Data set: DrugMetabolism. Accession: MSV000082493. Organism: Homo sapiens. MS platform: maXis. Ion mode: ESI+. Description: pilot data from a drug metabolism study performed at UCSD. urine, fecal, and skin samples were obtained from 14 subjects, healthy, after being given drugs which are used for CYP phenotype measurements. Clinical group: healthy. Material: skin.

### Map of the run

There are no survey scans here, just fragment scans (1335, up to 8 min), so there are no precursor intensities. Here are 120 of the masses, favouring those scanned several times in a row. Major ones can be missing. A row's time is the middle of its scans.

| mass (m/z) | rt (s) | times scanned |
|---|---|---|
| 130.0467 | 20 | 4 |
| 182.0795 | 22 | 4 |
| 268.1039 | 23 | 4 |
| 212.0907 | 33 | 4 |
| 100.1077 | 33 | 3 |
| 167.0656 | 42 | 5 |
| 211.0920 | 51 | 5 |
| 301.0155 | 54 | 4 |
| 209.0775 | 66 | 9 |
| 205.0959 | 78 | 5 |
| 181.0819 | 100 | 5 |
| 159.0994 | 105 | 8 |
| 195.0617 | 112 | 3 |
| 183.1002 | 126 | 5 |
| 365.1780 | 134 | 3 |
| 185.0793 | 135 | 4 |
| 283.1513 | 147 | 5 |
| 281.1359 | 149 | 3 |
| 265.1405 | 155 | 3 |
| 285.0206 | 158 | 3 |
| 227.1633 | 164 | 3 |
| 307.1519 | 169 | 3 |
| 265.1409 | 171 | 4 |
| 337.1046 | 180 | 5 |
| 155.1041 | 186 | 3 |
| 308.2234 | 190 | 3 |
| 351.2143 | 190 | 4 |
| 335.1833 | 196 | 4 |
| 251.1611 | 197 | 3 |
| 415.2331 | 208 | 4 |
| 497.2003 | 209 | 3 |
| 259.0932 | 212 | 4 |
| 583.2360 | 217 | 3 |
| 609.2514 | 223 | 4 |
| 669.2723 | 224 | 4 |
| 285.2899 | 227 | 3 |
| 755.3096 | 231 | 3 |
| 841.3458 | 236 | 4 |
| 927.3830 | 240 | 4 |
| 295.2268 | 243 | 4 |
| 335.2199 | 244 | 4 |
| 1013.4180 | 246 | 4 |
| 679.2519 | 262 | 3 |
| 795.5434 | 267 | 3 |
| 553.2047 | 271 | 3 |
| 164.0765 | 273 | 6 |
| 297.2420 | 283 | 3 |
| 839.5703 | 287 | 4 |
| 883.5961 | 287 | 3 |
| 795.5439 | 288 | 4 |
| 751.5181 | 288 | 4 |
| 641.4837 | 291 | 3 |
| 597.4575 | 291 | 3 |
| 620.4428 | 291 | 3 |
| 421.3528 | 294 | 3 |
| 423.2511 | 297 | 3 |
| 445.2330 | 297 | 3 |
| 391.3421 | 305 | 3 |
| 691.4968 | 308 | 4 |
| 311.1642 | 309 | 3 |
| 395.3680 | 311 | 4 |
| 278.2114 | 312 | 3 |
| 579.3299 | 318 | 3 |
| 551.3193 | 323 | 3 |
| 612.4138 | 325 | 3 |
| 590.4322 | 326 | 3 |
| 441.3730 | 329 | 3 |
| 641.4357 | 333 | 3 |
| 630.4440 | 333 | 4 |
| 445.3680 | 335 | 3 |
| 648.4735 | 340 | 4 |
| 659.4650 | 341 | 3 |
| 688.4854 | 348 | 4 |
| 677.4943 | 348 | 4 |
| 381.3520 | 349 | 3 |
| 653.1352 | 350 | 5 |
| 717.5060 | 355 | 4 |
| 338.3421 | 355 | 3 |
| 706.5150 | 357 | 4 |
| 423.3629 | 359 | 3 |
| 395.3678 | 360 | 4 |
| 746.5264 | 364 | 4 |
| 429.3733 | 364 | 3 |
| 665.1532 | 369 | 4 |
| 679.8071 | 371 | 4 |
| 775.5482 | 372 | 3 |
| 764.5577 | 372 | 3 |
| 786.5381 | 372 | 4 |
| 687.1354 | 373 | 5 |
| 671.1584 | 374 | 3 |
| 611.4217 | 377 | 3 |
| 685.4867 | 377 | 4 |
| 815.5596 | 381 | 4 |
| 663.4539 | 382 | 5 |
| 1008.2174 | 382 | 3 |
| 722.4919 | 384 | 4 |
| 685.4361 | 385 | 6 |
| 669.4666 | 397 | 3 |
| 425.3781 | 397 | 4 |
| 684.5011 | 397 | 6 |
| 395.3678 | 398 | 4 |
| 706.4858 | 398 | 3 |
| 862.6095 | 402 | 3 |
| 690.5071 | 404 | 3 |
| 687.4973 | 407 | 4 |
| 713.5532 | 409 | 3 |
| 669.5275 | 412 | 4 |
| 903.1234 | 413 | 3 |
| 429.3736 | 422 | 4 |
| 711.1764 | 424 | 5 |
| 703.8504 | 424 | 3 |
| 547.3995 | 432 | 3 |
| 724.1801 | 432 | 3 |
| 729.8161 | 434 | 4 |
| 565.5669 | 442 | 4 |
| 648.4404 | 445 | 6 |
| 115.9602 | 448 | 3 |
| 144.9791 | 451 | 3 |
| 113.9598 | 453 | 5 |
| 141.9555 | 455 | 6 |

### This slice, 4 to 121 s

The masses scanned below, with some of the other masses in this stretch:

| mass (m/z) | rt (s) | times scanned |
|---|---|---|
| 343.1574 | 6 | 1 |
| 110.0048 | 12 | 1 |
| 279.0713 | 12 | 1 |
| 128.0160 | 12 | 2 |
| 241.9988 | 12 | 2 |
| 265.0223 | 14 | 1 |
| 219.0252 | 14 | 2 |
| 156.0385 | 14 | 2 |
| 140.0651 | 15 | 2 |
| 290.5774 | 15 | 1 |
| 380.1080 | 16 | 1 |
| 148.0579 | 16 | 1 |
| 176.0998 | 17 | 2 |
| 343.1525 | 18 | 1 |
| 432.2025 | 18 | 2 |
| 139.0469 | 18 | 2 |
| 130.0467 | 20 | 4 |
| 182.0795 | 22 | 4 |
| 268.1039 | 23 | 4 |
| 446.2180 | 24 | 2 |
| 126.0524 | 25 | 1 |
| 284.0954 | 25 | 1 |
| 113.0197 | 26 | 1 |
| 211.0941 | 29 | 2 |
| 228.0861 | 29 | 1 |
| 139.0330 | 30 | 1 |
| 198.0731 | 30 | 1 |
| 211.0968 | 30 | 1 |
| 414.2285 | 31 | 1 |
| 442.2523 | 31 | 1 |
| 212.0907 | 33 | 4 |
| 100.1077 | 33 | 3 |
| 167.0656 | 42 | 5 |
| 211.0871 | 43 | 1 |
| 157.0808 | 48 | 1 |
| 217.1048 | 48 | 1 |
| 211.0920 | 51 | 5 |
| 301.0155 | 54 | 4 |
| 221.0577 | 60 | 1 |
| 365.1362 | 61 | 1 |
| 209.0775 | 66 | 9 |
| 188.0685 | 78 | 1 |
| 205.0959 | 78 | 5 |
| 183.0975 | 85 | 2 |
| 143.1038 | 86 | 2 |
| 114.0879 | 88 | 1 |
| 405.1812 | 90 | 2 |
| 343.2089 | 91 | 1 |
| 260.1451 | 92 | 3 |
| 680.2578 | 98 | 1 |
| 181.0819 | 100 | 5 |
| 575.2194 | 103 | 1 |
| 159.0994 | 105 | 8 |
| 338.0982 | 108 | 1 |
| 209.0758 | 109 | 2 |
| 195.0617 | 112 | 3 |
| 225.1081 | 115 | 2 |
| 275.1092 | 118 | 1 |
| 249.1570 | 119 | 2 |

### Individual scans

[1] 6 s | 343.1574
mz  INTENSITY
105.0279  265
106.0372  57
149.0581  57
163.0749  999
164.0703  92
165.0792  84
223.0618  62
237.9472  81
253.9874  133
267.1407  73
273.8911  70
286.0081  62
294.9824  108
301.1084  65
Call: [M+H]+ of C20H22O5; best candidate, uncertain: Di(propylene glycol) dibenzoate, CC(COCC(C)OC(=O)c1ccccc1)OC(=O)c1ccccc1. Confidence 0.56. Class: Benzene and substituted derivatives. A better scan would help confirm this.
Chance of each structure for C20H22O5 [M+H]+:
  Di(propylene glycol) dibenzoate, CC(COCC(C)OC(=O)c1ccccc1)OC(=O)c1ccccc1 (0.56)
  2-(2-benzoyloxypropoxy)propyl benzoate, CC(COC(=O)c1ccccc1)OCC(C)OC(=O)c1ccccc1 (0.10)
  3-(3-benzoyloxypropoxy)propyl benzoate, O=C(OCCCOCCCOC(=O)c1ccccc1)c1ccccc1 (0.09)
  2-(1-benzoyloxypropan-2-yloxy)propyl benzoate, CC(COC(=O)c1ccccc1)OC(C)COC(=O)c1ccccc1 (0.08)
  not listed (0.17)
Assigned peaks:
  m/z 149.0581 C9H9O2+
  m/z 163.0749 C10H11O2+
  m/z 301.1084 C17H17O5+ (loss of C3H6)

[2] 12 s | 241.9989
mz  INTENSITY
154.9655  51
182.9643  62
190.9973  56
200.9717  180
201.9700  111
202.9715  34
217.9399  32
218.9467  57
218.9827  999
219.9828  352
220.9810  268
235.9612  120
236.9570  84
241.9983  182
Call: Reads as inorganic or metal-containing ion. Confidence 0.80.

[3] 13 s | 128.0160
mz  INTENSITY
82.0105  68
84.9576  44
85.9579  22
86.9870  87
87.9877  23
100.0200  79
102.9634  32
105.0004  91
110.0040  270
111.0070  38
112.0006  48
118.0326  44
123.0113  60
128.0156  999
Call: Ion formula C5H6NOS+; adduct and structure open.

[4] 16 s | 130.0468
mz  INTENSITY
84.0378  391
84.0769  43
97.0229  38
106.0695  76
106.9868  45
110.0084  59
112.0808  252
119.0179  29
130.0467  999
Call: Ion formula C3H9NNaO3+; adduct and structure open. A better scan would help confirm this.

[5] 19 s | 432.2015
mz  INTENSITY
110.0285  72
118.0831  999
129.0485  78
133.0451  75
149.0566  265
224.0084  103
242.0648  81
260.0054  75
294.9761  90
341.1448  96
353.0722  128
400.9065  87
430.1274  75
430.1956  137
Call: Tentative composition C23H30NO7+. A better scan would help confirm this.

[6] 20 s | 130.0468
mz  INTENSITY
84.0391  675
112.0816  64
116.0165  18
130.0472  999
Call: Ion formula C3H9NNaO3+; adduct and structure open. A better scan would help confirm this.

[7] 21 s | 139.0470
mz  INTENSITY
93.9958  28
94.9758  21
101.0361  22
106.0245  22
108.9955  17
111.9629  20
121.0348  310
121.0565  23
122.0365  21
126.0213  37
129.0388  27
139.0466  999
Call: Ion formula C4H8N2NaO2+; adduct and structure open. A better scan would help confirm this.

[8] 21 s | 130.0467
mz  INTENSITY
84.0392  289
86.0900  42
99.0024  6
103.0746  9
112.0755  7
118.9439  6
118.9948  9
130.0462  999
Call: Ion formula C3H9NNaO3+; adduct and structure open. A better scan would help confirm this.

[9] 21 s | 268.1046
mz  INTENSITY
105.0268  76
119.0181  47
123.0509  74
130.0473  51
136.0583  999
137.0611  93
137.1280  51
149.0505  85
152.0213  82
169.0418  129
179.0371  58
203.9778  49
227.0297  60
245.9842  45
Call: C10H14N5O4+; most likely C10H13N5O4 as [M+H]+. No structure assigned. Confidence 0.86. Class: Purine nucleosides.
Chance of each structure for C10H13N5O4 [M+H]+:
  Adenosine, Nc1ncnc2c1ncn2C1OC(CO)C(O)C1O (0.07)
  2-(hydroxymethyl)-5-(2-imino-1H-purin-9-yl)oxolane-3,4-diol, N=c1nc2c(c[nH]1)ncn2C1OC(CO)C(O)C1O (0.03)
  not listed (0.90)

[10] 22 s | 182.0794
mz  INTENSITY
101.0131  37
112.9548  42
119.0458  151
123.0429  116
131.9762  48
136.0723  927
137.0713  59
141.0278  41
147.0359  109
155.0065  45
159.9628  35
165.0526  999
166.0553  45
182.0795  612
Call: Ion formula C9H12NO3+; adduct and structure open. A better scan would help confirm this.

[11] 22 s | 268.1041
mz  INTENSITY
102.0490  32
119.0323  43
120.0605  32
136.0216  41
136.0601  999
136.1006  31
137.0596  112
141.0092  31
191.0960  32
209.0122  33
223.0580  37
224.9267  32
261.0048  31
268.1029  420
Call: [M+H]+ of C10H13N5O4, probably Adenosine, Nc1ncnc2c1ncn2C1OC(CO)C(O)C1O. Confidence 0.75.
Chance of each structure for C10H13N5O4 [M+H]+:
  Adenosine, Nc1ncnc2c1ncn2C1OC(CO)C(O)C1O (0.75)
  not listed (0.25)
Assigned peaks:
  m/z 119.0323 C4H7O4+
  m/z 268.1029 C10H14N5O4+ precursor

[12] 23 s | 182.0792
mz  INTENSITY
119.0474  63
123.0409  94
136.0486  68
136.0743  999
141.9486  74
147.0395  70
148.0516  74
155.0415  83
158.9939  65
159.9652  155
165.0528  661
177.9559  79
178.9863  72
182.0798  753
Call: [M+H]+ of C9H11NO3, probably Tyrosine, NC(Cc1ccc(O)cc1)C(=O)O. Confidence 0.90. Class: Carboxylic acids and derivatives. A better scan would help confirm this.
Chance of each structure for C9H11NO3 [M+H]+:
  Tyrosine, NC(Cc1ccc(O)cc1)C(=O)O (0.90)
  not listed (0.10)
Assigned peaks:
  m/z 119.0474 C8H7O+ (loss of CH5NO2)
  m/z 136.0743 C8H10NO+ tyrosine immonium
  m/z 165.0528 C9H9O3+ (loss of NH3)
  m/z 182.0798 C9H12NO3+ precursor

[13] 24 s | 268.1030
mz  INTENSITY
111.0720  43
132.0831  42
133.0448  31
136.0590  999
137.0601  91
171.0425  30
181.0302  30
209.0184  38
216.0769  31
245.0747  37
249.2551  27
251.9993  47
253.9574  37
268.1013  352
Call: [M+H]+ of C10H13N5O4, probably Adenosine, Nc1ncnc2c1ncn2C1OC(CO)C(O)C1O. Confidence 0.77.
Chance of each structure for C10H13N5O4 [M+H]+:
  Adenosine, Nc1ncnc2c1ncn2C1OC(CO)C(O)C1O (0.77)
  not listed (0.23)
Assigned peaks:
  m/z 136.0590 C4H10NO4+
  m/z 268.1013 C10H14N5O4+ precursor

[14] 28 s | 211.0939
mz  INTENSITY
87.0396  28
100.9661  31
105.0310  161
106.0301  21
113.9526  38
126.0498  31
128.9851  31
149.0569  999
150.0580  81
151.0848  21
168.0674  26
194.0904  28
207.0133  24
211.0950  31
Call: Tentative composition C11H15O4+. A better scan would help confirm this. Some main peaks are unassigned, so the spectrum may be mixed.

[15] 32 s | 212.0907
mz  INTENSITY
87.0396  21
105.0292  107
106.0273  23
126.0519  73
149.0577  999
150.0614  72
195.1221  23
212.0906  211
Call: C10H14NO4+; most likely C10H10O4 as [M+NH4]+. No structure assigned. Confidence 0.78.
Chance of each structure for C10H10O4 [M+NH4]+:
  2-formyloxyethyl benzoate, O=COCCOC(=O)c1ccccc1 (in silico) (0.19)
  not listed (0.81)
Assigned peaks:
  m/z 149.0577 C9H9O2+ (loss of CH5NO2)
  m/z 212.0906 C10H14NO4+ precursor

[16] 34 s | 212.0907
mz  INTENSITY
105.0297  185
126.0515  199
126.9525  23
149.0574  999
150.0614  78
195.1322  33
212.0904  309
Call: C10H14NO4+; most likely C10H10O4 as [M+NH4]+. No structure assigned. Confidence 0.78.
Chance of each structure for C10H10O4 [M+NH4]+:
  2-formyloxyethyl benzoate, O=COCCOC(=O)c1ccccc1 (in silico) (0.19)
  not listed (0.81)
Assigned peaks:
  m/z 149.0574 C9H9O2+ (loss of CH5NO2)
  m/z 212.0904 C10H14NO4+ precursor

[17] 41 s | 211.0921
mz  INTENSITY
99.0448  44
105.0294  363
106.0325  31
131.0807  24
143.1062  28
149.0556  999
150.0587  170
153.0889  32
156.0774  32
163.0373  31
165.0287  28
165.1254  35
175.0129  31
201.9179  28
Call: Tentative composition C9H16NaO4+. A better scan would help confirm this. Confidence 0.62.
Assigned peaks:
  m/z 99.0448 C5H7O2+
  m/z 105.0294 C5H6NaO+
  m/z 149.0556 C7H10NaO2+ (loss of C2H6O2)

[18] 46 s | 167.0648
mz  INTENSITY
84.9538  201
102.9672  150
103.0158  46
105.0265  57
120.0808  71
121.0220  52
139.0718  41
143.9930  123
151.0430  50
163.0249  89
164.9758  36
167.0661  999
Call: Neutral losses: C2H6O to 121.0220. Low-mass fragments fit 120.0808 C8H10N+. Often a marker: 120.0808 (phenylalanine immonium); isomers are possible. Formula: undetermined. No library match.

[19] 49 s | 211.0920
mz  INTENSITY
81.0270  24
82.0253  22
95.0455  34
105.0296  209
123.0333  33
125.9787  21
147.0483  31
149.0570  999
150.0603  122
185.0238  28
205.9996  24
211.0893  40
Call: Tentative composition C9H16NaO4+. A better scan would help confirm this. Confidence 0.62.
Assigned peaks:
  m/z 105.0296 C5H6NaO+
  m/z 149.0570 C7H10NaO2+ (loss of C2H6O2)

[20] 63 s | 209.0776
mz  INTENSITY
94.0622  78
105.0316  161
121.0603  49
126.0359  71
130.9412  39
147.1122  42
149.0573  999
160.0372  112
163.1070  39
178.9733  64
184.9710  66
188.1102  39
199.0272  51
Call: Tentative composition C9H14NaO4+. A better scan would help confirm this. Confidence 0.82.
Assigned peaks:
  m/z 121.0603 C6H10NaO+ (loss of C3H4O3)
  m/z 149.0573 C7H10NaO2+ (loss of C2H4O2)

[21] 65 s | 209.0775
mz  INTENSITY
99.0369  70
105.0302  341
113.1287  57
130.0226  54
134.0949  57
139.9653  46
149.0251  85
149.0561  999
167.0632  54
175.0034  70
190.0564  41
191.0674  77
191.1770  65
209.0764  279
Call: Tentative composition C9H14NaO4+. A better scan would help confirm this. Confidence 0.82.
Assigned peaks:
  m/z 105.0302 C5H6NaO+
  m/z 149.0561 C7H10NaO2+ (loss of C2H4O2)
  m/z 191.0674 C9H12NaO3+ (loss of H2O)
  m/z 209.0764 C9H14NaO4+ precursor

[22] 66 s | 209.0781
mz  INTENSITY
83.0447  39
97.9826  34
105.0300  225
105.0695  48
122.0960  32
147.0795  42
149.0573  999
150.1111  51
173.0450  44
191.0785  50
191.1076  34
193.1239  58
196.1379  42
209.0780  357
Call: Tentative composition C9H14NaO4+. A better scan would help confirm this. Confidence 0.82.
Assigned peaks:
  m/z 105.0300 C5H6NaO+
  m/z 105.0695 C8H9+
  m/z 149.0573 C7H10NaO2+ (loss of C2H4O2)
  m/z 209.0780 C9H14NaO4+ precursor

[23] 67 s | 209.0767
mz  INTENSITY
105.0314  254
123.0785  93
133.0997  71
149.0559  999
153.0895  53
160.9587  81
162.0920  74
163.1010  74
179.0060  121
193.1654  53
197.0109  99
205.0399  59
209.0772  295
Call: Tentative composition C9H14NaO4+. A better scan would help confirm this. Confidence 0.80.
Assigned peaks:
  m/z 123.0785 C6H12NaO+ (loss of C3H2O3)
  m/z 149.0559 C7H10NaO2+ (loss of C2H4O2)
  m/z 209.0772 C9H14NaO4+ precursor

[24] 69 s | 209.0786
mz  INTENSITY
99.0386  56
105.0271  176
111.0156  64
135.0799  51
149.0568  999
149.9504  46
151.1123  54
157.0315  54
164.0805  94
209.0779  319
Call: Tentative composition C9H14NaO4+. Confidence 0.51.
Assigned peaks:
  m/z 135.0799 C9H11O+
  m/z 149.0568 C7H10NaO2+ (loss of C2H4O2)
  m/z 209.0779 C9H14NaO4+ precursor

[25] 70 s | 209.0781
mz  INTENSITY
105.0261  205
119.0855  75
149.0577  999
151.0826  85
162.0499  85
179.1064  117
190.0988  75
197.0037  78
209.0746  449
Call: Tentative composition C9H14NaO4+. Confidence 0.68.
Assigned peaks:
  m/z 149.0577 C7H10NaO2+ (loss of C2H4O2)

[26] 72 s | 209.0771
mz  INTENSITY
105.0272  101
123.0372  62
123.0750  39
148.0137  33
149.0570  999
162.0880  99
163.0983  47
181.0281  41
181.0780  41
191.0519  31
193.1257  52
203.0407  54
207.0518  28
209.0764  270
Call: Tentative composition C9H14NaO4+. A better scan would help confirm this. Confidence 0.72.
Assigned peaks:
  m/z 149.0570 C7H10NaO2+ (loss of C2H4O2)
  m/z 209.0764 C9H14NaO4+ precursor

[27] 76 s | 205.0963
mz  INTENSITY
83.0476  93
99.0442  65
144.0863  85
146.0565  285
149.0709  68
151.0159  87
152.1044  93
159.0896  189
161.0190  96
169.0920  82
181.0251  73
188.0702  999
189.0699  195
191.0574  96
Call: Tentatively Tryptophan, NC(Cc1c[nH]c2ccccc12)C(=O)O or a related isomer (C11H12N2O2, [M+H]+). A better scan would help confirm this. Confidence 0.62.
Chance of each structure for C11H12N2O2 [M+H]+:
  Tryptophan, NC(Cc1c[nH]c2ccccc12)C(=O)O (0.41)
  2-(1H-indol-3-ylmethylamino)acetic acid, O=C(O)CNCc1c[nH]c2ccccc12 (0.09)
  not listed (0.50)
Assigned peaks:
  m/z 83.0476 C5H7O+
  m/z 99.0442 C5H7O2+
  m/z 149.0709 C8H9N2O+ (loss of C3H4O)
  m/z 159.0896 C10H11N2+ (loss of CH2O2)
  m/z 188.0702 C11H10NO2+ (loss of NH3)

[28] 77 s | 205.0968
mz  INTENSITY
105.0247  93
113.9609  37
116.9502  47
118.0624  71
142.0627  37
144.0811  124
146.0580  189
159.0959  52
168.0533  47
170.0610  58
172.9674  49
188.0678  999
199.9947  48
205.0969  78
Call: [M+H]+ of C11H12N2O2, probably Tryptophan, NC(Cc1c[nH]c2ccccc12)C(=O)O. Confidence 0.72. Class: Indoles and derivatives. A better scan would help confirm this.
Chance of each structure for C11H12N2O2 [M+H]+:
  Tryptophan, NC(Cc1c[nH]c2ccccc12)C(=O)O (0.72)
  not listed (0.28)
Assigned peaks:
  m/z 144.0811 C10H10N+ (loss of CH3NO2)
  m/z 146.0580 C9H8NO+ (loss of C2H5NO)
  m/z 170.0610 C11H8NO+ (loss of H2O + NH3)
  m/z 188.0678 C11H10NO2+ (loss of NH3)
  m/z 205.0969 C11H13N2O2+ precursor

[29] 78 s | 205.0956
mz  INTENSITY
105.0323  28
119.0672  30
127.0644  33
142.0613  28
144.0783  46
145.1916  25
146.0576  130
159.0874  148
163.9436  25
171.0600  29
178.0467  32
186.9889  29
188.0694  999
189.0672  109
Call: [M+H]+ of C11H12N2O2, probably Tryptophan, NC(Cc1c[nH]c2ccccc12)C(=O)O. Confidence 0.74. Class: Indoles and derivatives. A better scan would help confirm this.
Chance of each structure for C11H12N2O2 [M+H]+:
  Tryptophan, NC(Cc1c[nH]c2ccccc12)C(=O)O (0.74)
  not listed (0.26)
Assigned peaks:
  m/z 188.0694 C11H10NO2+ (loss of NH3)

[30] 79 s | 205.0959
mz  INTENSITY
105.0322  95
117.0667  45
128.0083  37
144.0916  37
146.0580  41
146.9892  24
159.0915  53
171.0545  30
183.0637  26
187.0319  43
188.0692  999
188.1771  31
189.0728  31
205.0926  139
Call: [M+H]+ of C11H12N2O2, probably Tryptophan, NC(Cc1c[nH]c2ccccc12)C(=O)O. Confidence 0.75. Class: Indoles and derivatives.
Chance of each structure for C11H12N2O2 [M+H]+:
  Tryptophan, NC(Cc1c[nH]c2ccccc12)C(=O)O (0.75)
  not listed (0.25)
Assigned peaks:
  m/z 105.0322 C7H5O+
  m/z 117.0667 C4H9N2O2+ (loss of C7H4)
  m/z 146.0580 C9H8NO+ (loss of C2H5NO)
  m/z 159.0915 C10H11N2+ tryptophan immonium
  m/z 188.0692 C11H10NO2+ (loss of NH3)

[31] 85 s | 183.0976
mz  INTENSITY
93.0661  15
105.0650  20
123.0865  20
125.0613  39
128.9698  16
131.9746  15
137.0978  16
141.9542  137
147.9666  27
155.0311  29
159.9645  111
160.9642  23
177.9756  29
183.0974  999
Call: Reads as inorganic or metal-containing ion. A better scan would help confirm this. Confidence 0.78.

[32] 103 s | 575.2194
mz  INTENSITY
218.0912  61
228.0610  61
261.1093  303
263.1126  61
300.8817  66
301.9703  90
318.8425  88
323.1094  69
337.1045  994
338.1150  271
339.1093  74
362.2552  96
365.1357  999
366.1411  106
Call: Tentative composition C31H36NaO9+. A better scan would help confirm this. Confidence 0.55.

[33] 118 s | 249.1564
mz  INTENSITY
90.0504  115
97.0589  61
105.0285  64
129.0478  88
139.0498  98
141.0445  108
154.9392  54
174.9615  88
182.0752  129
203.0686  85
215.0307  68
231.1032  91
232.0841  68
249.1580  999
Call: Ion formula C12H22N2NaO2+; adduct and structure open. This ion alone may not settle the call.

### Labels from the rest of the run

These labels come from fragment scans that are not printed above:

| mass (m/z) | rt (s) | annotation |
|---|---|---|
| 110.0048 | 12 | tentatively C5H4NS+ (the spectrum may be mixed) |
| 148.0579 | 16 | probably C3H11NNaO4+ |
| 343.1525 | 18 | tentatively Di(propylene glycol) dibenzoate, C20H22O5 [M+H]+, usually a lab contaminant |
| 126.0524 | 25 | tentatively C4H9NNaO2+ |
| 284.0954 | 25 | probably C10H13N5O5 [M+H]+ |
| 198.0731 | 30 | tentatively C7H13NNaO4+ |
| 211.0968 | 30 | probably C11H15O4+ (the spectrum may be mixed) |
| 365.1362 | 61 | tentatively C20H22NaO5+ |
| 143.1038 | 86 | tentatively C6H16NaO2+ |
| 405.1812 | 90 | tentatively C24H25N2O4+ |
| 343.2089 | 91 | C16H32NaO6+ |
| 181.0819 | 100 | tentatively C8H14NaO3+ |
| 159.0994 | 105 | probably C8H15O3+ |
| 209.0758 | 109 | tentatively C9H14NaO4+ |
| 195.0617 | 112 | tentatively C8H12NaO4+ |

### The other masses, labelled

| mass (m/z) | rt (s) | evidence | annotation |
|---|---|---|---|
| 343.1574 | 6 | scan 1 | tentatively Di(propylene glycol) dibenzoate, C20H22O5 [M+H]+, usually a lab contaminant |
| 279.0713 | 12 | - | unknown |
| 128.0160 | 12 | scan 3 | probably C5H6NOS+ |
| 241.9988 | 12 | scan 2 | probably an inorganic or metal-containing ion |
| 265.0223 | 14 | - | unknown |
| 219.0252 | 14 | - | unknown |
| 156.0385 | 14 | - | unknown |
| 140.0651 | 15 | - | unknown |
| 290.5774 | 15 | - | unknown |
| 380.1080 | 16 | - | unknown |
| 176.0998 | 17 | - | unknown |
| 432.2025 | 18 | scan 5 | tentatively C23H30NO7+ |
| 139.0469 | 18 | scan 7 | probably C4H8N2NaO2+ |
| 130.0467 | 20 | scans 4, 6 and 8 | probably C3H9NNaO3+ |
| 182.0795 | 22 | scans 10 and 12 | likely Tyrosine, C9H11NO3 [M+H]+ |
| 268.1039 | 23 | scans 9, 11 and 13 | likely Adenosine, C10H13N5O4 [M+H]+ |
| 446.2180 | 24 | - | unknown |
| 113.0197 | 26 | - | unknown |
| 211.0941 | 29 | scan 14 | tentatively C11H15O4+ (the spectrum may be mixed) |
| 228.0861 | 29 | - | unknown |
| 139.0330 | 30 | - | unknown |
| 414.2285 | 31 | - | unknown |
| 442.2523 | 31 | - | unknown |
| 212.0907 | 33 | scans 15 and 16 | probably C10H10O4 [M+NH4]+ |
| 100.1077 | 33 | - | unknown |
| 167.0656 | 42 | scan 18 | unknown |
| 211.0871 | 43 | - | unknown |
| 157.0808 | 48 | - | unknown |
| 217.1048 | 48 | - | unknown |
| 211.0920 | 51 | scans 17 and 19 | tentatively C9H16NaO4+ |
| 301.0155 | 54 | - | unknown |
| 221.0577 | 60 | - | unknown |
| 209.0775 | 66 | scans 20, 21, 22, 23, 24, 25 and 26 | tentatively C9H14NaO4+ |
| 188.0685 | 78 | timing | probably [M+H-NH3]+ of the molecule that gives 205.0959 (likely Tryptophan) |
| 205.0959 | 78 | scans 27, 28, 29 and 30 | likely Tryptophan, C11H12N2O2 [M+H]+ |
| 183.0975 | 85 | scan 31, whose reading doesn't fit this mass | unknown |
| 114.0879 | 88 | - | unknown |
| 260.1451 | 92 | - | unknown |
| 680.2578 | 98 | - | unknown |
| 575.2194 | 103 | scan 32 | tentatively C31H36NaO9+ |
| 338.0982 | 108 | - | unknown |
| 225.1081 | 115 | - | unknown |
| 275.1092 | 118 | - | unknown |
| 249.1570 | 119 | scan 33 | probably C12H22N2NaO2+ |

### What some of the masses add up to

- At 78 s, 2 masses probably come from one molecule, likely Tryptophan (C11H12N2O2): 205.0959 [M+H]+ and 188.0685 [M+H-NH3]+.